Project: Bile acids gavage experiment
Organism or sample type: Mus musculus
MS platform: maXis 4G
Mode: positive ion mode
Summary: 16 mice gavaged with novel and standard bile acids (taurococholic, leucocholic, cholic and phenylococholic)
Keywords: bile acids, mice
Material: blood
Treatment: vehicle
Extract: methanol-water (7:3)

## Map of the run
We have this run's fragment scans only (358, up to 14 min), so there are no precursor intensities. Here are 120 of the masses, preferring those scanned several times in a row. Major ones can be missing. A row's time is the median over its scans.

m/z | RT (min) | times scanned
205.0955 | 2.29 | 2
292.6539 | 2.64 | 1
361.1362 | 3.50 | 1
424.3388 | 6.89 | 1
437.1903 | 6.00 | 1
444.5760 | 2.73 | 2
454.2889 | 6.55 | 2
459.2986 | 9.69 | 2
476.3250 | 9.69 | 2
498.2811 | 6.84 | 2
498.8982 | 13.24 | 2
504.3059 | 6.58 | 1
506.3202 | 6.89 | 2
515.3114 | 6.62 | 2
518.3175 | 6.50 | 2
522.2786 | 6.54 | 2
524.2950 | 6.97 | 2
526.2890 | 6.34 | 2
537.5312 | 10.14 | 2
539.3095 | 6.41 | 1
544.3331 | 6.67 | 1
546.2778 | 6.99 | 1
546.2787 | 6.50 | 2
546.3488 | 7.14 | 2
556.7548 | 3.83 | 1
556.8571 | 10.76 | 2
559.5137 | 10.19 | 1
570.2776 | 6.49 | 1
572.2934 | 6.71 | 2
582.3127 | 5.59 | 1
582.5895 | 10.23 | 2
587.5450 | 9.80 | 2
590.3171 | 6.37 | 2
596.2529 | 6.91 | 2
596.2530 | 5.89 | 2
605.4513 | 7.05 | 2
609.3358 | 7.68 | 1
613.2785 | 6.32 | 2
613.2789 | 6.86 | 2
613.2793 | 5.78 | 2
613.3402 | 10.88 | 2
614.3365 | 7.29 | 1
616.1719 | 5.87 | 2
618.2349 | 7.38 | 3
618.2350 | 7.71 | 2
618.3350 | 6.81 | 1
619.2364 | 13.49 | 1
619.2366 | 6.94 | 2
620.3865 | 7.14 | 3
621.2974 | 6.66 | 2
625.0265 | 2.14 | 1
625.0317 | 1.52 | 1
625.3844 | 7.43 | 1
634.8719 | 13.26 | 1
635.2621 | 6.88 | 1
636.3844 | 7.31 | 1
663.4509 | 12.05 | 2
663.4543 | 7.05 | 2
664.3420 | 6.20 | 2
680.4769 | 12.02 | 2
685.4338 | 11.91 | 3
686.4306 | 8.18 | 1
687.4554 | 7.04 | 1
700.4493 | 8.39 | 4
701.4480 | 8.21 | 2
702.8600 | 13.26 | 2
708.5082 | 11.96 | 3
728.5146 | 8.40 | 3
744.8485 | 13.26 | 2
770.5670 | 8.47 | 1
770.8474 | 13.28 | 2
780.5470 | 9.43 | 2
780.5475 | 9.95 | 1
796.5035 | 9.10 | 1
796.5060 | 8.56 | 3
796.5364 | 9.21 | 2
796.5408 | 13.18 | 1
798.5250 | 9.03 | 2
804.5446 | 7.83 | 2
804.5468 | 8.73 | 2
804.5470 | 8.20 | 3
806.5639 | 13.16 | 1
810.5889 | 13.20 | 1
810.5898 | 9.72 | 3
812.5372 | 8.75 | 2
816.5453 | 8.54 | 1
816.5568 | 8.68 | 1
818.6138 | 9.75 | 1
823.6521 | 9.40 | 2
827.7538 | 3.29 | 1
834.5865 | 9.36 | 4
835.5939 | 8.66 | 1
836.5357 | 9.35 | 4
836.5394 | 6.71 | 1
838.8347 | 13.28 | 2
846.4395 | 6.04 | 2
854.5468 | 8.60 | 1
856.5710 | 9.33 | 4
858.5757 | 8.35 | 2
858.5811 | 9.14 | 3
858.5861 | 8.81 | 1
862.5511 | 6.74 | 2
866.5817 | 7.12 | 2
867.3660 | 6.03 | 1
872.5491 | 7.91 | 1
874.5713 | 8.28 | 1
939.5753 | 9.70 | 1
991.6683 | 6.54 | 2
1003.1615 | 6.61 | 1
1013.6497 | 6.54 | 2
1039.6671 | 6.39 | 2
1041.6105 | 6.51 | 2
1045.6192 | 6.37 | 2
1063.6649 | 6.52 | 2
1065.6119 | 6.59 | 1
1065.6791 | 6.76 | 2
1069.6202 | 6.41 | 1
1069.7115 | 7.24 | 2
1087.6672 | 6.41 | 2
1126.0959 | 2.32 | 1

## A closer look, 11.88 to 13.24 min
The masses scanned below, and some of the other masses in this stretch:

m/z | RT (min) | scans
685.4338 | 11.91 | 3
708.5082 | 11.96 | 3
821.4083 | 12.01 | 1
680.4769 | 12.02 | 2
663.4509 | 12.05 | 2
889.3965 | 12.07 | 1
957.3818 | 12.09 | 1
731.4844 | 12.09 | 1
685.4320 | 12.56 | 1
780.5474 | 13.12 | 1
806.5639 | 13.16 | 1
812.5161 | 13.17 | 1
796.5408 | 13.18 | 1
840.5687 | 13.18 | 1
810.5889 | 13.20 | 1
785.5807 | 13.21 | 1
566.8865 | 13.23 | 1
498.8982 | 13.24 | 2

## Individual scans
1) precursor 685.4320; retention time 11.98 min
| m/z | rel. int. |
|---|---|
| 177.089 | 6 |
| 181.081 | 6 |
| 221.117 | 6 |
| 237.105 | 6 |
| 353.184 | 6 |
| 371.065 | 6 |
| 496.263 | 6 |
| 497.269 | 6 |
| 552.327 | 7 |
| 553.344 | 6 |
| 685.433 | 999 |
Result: Best ion formula, uncertain: C42H63NaO4P+. This ion alone may not settle the call.

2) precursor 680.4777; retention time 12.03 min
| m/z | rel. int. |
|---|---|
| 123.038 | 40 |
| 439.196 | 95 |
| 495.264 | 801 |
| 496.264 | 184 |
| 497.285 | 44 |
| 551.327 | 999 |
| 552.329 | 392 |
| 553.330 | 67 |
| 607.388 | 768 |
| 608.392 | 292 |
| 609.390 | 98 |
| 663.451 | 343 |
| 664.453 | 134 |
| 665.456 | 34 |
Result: [M+NH4]+ of C42H63O4P, probably Tris(2,4-di-tert-butylphenyl)phosphate, CC(C)(C)c1ccc(OP(=O)(Oc2ccc(C(C)(C)C)cc2C(C)(C)C)Oc2ccc(C(C)(C)C)cc2C(C)(C)C)c(C(C)(C)C)c1. Class: Organic phosphoric acids and derivatives.
Annotated peaks:
  495.264 = C30H40O4P+
  496.264 = C29H39NO4P+
  497.285 = C30H42O4P+
  551.327 = C34H48O4P+
  607.388 = C38H56O4P+ loss of C4H11N
  663.451 = C42H64O4P+ loss of NH3
Candidates for C42H63O4P [M+NH4]+, with the chance of each:
  Tris(2,4-di-tert-butylphenyl)phosphate, CC(C)(C)c1ccc(OP(=O)(Oc2ccc(C(C)(C)C)cc2C(C)(C)C)Oc2ccc(C(C)(C)C)cc2C(C)(C)C)c(C(C)(C)C)c1: 0.79
  not listed: 0.21

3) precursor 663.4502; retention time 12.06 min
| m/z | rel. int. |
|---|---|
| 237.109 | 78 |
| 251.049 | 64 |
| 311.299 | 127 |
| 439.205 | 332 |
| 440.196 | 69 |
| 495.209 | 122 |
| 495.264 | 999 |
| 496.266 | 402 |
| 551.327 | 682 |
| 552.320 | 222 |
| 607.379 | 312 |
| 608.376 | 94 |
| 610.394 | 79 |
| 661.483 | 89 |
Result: Comes out with scan 2, and the two masses fit one molecule, C42H63O4P, as [M+NH4]+ there and [M+H]+ here. [M+H]+ of C42H63O4P; best candidate, uncertain: Tris(2,4-di-tert-butylphenyl)phosphate, CC(C)(C)c1ccc(OP(=O)(Oc2ccc(C(C)(C)C)cc2C(C)(C)C)Oc2ccc(C(C)(C)C)cc2C(C)(C)C)c(C(C)(C)C)c1. Class: Organic phosphoric acids and derivatives.
Annotated peaks:
  439.205 = C26H32O4P+
  495.264 = C30H40O4P+
  551.327 = C34H48O4P+
Candidates for C42H63O4P [M+H]+, with the chance of each:
  Tris(2,4-di-tert-butylphenyl)phosphate, CC(C)(C)c1ccc(OP(=O)(Oc2ccc(C(C)(C)C)cc2C(C)(C)C)Oc2ccc(C(C)(C)C)cc2C(C)(C)C)c(C(C)(C)C)c1: 0.62
  tris(2,6-ditert-butylphenyl) phosphate, CC(C)(C)c1cccc(C(C)(C)C)c1OP(=O)(Oc1c(C(C)(C)C)cccc1C(C)(C)C)Oc1c(C(C)(C)C)cccc1C(C)(C)C: 0.03
  not listed: 0.35

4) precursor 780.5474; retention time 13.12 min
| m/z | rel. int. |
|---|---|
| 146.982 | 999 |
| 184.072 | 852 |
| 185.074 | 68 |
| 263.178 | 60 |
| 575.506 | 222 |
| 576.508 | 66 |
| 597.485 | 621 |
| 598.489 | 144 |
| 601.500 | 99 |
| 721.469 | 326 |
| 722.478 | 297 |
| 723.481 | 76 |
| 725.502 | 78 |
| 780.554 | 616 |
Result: Tentatively the lipid PC 34:2 (C42H80NO8P, [M+Na]+).
Annotated peaks:
  146.982 = C2H5NaO4P+
  722.478 = C38H70NNaO8P+ loss of C4H10
  780.554 = precursor

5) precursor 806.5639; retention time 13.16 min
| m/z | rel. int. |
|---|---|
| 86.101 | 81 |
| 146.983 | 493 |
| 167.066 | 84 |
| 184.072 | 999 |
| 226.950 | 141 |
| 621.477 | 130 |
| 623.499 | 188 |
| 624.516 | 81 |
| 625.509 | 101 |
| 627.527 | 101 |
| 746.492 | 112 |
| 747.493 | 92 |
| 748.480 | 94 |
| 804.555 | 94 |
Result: Likely the lipid PC 38:6 (C46H80NO8P, [M+H]+).
Annotated peaks:
  746.492 = C43H71O8P+•
  747.493 = C43H72O8P+ loss of C3H9N

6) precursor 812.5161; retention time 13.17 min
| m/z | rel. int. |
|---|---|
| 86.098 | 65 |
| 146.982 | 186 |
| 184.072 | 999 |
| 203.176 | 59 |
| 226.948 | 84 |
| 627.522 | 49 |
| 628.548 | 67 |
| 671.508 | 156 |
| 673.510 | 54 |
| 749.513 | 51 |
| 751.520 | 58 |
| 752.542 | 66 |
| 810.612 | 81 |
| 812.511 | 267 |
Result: Composition C47H75NO8P+; not identified further. Class: Glycerophospholipids. This scan alone may not settle the call.
Annotated peaks:
  628.548 = C44H70NO+
  671.508 = C45H67O4+

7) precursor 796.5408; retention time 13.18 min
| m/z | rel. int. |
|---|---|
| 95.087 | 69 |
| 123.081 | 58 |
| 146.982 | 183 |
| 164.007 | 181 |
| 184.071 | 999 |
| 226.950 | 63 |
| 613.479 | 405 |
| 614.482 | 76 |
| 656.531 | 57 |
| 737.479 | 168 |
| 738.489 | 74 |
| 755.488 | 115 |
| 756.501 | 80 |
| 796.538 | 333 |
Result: Best ion formula, uncertain: C44H79NO9P+.

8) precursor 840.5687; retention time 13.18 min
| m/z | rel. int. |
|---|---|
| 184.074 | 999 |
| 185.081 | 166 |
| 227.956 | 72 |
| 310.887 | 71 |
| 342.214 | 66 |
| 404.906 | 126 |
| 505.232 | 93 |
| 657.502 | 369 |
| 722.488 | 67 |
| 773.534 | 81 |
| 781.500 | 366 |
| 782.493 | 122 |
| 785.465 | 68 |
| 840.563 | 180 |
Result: Composition C46H83NO10P+; not identified further. Class: Glycerophospholipids.
Annotated peaks:
  185.081 = C9H13O4+
  227.956 = C3H3NO9P+
  657.502 = C41H70O4P+
  773.534 = C42H78O10P+ loss of C4H5N
  781.500 = C43H74O10P+ loss of C3H9N
  782.493 = C42H73NO10P+ loss of C4H10

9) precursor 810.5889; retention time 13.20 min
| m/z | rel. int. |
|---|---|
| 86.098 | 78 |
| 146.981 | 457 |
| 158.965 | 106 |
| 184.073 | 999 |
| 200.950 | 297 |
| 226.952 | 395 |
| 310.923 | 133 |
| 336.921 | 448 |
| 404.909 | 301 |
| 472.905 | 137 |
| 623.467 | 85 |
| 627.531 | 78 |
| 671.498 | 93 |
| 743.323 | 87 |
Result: Composition C46H85NO8P+; not identified further. This scan alone may not settle the call. Much of the strong signal is not assigned to this ion.

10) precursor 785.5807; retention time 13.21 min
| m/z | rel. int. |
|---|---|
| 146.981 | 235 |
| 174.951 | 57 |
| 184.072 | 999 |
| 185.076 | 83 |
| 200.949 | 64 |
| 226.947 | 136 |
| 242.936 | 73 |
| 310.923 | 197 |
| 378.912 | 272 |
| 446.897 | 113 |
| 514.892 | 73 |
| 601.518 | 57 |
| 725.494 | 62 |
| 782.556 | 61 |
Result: Tentatively the lipid PE 38:4 (C43H78NO8P, [M+NH4]+). This ion alone may not settle the call.

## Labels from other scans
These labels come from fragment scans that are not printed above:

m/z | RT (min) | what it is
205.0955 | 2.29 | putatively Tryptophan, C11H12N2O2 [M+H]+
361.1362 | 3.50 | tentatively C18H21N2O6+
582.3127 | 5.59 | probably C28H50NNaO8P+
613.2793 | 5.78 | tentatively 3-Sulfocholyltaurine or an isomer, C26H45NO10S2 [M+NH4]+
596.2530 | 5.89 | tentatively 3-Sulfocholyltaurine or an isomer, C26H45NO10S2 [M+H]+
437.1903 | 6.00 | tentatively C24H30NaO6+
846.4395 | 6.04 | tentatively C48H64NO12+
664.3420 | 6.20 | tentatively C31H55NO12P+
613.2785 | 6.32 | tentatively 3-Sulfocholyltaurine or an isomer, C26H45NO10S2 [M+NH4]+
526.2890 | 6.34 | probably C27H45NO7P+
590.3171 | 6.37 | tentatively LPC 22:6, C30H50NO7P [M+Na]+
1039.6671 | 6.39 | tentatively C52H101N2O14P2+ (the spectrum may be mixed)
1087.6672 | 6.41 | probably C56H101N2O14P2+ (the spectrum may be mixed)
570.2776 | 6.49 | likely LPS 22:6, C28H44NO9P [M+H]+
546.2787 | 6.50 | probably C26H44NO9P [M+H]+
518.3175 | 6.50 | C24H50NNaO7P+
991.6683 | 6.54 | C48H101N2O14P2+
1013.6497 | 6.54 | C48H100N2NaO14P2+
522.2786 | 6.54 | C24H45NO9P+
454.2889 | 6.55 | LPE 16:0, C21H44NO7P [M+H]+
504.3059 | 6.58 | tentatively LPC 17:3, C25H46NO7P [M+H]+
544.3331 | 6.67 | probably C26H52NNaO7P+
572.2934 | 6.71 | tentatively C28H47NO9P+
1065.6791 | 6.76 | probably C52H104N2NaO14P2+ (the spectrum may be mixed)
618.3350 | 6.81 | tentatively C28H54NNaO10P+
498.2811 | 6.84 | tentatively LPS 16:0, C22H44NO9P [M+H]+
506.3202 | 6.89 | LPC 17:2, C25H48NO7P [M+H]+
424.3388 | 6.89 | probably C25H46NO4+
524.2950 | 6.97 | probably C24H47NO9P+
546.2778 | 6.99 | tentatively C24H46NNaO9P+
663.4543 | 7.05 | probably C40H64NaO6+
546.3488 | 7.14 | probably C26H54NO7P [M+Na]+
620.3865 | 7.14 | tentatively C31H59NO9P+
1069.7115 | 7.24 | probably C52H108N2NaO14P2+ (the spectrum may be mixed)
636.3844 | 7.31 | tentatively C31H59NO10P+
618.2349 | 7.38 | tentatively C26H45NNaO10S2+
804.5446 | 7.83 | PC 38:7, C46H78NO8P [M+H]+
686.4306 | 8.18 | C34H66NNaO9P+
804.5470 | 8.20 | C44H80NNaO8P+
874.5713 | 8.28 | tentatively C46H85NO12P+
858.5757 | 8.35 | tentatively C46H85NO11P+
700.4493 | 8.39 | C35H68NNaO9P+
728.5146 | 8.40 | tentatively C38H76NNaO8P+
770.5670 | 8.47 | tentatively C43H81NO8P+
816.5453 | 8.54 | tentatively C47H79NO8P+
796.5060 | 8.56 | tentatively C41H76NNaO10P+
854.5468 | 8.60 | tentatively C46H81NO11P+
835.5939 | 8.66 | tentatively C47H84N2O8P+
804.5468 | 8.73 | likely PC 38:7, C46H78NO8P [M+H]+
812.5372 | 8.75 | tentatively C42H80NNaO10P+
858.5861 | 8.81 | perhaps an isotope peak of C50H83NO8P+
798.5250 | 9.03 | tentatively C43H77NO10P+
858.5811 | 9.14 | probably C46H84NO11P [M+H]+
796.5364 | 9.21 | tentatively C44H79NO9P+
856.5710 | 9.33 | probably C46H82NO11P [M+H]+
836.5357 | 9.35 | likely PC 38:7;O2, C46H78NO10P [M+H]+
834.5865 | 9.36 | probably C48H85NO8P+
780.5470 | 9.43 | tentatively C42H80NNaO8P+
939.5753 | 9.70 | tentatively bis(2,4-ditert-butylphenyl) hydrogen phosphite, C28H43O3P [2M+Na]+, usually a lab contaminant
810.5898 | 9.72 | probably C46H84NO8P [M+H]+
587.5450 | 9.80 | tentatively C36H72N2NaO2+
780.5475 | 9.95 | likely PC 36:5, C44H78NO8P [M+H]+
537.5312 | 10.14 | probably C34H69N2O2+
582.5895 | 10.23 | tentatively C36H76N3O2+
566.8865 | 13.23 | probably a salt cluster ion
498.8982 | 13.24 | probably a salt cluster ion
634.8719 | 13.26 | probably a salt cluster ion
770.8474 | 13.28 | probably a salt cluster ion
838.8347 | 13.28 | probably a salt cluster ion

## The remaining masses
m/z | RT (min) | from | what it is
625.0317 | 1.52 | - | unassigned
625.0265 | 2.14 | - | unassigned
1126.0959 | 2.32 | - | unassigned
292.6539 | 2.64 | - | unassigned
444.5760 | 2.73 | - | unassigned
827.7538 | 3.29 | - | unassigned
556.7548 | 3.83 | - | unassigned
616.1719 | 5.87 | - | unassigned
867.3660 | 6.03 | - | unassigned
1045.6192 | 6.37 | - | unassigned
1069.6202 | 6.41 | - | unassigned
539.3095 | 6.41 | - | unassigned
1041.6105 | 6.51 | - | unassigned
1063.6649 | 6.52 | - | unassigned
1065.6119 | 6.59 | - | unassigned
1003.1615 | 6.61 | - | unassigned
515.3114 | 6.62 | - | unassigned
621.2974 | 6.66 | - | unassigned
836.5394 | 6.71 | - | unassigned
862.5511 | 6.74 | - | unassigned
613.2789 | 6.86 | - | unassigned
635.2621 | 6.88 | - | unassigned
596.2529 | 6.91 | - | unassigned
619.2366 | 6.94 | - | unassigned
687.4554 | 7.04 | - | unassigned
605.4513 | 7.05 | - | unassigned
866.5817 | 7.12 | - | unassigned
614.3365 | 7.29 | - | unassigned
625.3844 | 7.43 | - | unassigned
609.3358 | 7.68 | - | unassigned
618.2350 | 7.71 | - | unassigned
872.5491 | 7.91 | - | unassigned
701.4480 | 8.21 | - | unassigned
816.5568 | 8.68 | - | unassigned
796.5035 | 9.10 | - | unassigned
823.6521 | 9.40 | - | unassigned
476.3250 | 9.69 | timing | probably [M+NH4]+ of the molecule that gives 939.5753 (C28H43O3P), usually a lab contaminant
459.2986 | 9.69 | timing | probably [M+H]+ of the molecule that gives 939.5753 (C28H43O3P), usually a lab contaminant
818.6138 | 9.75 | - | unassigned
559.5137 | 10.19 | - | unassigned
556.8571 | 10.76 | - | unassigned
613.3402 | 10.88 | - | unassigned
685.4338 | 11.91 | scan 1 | tentatively C42H63NaO4P+
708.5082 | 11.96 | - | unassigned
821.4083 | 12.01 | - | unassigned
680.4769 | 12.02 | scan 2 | likely Tris(2,4-di-tert-butylphenyl)phosphate, C42H63O4P [M+NH4]+, usually a lab contaminant
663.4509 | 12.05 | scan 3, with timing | probably [M+H]+ of the molecule that gives 680.4769 (likely Tris(2,4-di-tert-butylphenyl)phosphate), usually a lab contaminant
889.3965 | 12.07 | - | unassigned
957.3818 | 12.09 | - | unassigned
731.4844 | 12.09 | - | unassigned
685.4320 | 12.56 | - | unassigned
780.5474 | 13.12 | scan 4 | tentatively PC 34:2, C42H80NO8P [M+Na]+
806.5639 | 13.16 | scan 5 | likely PC 38:6, C46H80NO8P [M+H]+
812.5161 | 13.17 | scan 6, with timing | probably C47H75NO8P+, though it may just be [M+2Na-H]+ of the molecule that gives 785.5807 (tentatively PE 38:4)
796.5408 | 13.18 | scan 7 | tentatively C44H79NO9P+
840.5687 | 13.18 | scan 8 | C46H83NO10P+
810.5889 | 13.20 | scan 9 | probably C46H85NO8P+ (the spectrum may be mixed)
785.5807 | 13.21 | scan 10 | tentatively PE 38:4, C43H78NO8P [M+NH4]+
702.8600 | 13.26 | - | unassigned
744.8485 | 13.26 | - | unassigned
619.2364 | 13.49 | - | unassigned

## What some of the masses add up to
- At 9.70 min, 3 masses probably come from one molecule, tentatively bis(2,4-ditert-butylphenyl) hydrogen phosphite (C28H43O3P), usually a lab contaminant: 939.5753 [2M+Na]+, 459.2986 [M+H]+ and 476.3250 [M+NH4]+.
- At 12.02 min, 2 masses probably come from one molecule, likely Tris(2,4-di-tert-butylphenyl)phosphate (C42H63O4P), usually a lab contaminant: 680.4769 [M+NH4]+ and 663.4509 [M+H]+.